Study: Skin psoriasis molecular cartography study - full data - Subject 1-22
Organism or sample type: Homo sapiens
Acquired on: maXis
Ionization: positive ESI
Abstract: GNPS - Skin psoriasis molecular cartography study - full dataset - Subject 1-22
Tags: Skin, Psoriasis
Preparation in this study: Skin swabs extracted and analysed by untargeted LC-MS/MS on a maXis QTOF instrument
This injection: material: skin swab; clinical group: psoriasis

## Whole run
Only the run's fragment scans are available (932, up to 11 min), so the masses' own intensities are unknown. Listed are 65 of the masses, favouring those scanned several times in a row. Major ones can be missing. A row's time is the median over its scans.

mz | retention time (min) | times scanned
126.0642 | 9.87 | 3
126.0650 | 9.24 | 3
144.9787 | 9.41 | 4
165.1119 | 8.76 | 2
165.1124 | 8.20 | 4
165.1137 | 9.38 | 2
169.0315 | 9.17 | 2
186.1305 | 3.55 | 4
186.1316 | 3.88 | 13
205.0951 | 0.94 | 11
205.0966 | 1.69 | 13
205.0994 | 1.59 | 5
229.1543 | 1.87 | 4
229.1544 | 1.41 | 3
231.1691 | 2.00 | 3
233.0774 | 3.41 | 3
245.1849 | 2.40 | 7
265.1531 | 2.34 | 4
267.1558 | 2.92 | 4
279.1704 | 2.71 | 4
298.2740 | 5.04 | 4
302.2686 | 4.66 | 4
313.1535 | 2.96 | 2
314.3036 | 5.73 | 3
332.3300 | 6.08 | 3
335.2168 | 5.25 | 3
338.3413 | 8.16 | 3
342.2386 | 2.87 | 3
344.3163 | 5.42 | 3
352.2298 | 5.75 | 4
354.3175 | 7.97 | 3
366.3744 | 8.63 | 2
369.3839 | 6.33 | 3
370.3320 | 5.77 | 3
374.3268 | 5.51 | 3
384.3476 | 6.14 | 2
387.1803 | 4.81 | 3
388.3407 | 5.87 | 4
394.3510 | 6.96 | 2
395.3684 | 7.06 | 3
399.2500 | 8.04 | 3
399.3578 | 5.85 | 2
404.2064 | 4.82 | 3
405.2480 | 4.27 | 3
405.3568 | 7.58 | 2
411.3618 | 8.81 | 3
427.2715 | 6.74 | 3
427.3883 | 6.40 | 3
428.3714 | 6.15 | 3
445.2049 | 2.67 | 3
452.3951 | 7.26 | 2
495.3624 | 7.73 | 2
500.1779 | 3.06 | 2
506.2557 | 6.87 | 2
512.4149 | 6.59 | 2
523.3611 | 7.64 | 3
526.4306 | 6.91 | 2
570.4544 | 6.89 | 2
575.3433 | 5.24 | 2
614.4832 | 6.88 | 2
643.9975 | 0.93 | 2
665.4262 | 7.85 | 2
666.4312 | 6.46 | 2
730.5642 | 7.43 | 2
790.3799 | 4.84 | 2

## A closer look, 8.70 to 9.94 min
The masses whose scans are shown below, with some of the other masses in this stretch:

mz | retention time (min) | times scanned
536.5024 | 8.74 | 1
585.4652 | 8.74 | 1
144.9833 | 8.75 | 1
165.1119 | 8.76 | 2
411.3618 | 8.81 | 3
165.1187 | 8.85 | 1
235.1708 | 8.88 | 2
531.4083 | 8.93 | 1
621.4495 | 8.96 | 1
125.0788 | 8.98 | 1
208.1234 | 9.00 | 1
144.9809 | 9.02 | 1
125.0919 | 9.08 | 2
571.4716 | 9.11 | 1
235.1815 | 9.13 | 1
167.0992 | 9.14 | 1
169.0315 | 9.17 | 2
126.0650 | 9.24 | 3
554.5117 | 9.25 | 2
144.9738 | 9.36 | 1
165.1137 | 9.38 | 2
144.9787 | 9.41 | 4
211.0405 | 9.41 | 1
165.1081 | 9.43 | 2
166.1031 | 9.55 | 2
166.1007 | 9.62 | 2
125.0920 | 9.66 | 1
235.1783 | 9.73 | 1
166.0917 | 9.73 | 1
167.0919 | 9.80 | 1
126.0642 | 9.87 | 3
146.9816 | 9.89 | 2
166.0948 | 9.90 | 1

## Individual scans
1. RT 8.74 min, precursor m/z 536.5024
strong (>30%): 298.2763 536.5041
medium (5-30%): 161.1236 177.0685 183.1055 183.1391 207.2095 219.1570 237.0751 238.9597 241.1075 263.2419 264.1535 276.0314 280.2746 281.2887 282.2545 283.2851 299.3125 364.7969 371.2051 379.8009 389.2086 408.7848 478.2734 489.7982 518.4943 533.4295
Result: Best ion formula, uncertain: C34H66NO3+.

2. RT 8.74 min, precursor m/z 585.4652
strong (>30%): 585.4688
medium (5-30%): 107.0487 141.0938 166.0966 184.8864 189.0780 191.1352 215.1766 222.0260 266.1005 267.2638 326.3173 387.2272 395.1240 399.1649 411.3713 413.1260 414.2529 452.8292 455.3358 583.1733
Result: Best ion formula, uncertain: C32H66NaO7+. Another ion of the same compound would help confirm this.

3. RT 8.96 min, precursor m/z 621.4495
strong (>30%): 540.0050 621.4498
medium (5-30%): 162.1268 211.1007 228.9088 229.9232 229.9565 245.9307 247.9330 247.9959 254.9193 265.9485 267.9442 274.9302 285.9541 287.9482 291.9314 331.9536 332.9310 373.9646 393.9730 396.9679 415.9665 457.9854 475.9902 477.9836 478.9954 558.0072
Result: Best ion formula, uncertain: C38H62NaO5+. Another ion of the same compound would help confirm this. Some main peaks are unassigned, so the spectrum may be mixed.

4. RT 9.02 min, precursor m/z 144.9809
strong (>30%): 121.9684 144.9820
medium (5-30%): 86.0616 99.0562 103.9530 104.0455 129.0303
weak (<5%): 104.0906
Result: Likely inorganic or metal-containing ion. Estimated probability 0.80.

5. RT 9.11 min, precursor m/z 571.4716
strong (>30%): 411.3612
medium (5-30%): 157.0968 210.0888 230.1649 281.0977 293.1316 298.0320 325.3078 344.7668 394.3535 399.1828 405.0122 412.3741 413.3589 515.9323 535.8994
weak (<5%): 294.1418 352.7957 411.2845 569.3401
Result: Best ion formula, uncertain: C37H63O4+. A better scan would help confirm this. Estimated probability 0.70.
Peaks: 325.3078 = C21H41O2+; 411.3612 = C29H47O+; 413.3589 = C25H49O4+

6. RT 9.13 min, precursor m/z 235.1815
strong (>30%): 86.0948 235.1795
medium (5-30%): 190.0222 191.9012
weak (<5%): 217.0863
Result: Best ion formula, uncertain: C14H23N2O+. A better scan would help confirm this.

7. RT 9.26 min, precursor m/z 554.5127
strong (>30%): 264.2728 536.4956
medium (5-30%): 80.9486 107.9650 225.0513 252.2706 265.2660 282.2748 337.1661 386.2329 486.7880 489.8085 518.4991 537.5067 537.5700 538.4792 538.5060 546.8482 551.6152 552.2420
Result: Composition C34H68NO4+; not identified further. Some main peaks are unassigned, so the spectrum may be mixed.

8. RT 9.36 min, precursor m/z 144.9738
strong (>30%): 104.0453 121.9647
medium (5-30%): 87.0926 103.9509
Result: Likely inorganic or metal-containing ion. Estimated probability 0.80.

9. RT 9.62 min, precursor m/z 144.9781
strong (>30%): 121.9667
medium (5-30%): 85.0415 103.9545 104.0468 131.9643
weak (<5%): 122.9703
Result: Likely inorganic or metal-containing ion. Estimated probability 0.80.

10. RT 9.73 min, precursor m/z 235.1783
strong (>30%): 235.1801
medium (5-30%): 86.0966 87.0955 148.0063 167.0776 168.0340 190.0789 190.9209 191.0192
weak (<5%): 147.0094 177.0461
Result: Best ion formula, uncertain: C14H23N2O+. A better scan would help confirm this.

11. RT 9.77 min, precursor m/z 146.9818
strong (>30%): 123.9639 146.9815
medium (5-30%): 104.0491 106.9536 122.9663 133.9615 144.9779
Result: Likely inorganic or metal-containing ion. Estimated probability 0.80.

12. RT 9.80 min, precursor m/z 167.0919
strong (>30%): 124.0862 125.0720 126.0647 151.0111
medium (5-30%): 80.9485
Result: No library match. Formula: undetermined. Precursor loses HNCO to 124.0862. By mass alone: 125.0720 C6H9N2O+.

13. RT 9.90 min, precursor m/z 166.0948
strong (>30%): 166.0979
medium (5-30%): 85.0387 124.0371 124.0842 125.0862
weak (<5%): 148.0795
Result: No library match. Formula: undetermined. Precursor loses C2H2O to 124.0842. By mass alone: 85.0387 C3H5N2O+.

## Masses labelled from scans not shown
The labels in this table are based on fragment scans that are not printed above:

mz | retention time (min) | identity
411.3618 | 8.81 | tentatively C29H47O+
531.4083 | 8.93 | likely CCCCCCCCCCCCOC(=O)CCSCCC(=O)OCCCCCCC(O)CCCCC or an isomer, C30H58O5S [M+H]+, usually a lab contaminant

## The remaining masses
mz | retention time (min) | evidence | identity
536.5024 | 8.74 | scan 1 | tentatively C34H66NO3+
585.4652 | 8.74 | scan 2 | tentatively C32H66NaO7+
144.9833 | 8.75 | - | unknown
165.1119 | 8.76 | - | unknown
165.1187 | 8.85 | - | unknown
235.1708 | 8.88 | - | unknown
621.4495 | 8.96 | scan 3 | tentatively C38H62NaO5+ (the spectrum may be mixed)
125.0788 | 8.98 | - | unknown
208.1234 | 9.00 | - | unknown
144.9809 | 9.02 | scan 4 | probably an inorganic or metal-containing ion
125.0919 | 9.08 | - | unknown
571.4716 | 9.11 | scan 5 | tentatively C37H63O4+
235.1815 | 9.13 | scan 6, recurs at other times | tentatively C14H23N2O+ (perhaps background, or a peak's tail)
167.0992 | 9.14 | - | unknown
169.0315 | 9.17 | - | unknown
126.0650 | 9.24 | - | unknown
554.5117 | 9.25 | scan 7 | probably C34H68NO4+ (the spectrum may be mixed)
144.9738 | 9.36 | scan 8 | probably an inorganic or metal-containing ion
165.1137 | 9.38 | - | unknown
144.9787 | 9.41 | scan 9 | probably an inorganic or metal-containing ion
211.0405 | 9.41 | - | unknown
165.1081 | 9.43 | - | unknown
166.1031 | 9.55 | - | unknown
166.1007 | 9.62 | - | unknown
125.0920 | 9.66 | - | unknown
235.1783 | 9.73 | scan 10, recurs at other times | tentatively C14H23N2O+ (perhaps background, or a peak's tail)
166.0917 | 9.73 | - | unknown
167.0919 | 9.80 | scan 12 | unknown
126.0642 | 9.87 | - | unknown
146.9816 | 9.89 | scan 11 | probably an inorganic or metal-containing ion
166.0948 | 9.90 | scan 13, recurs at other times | unknown (perhaps background, or a peak's tail)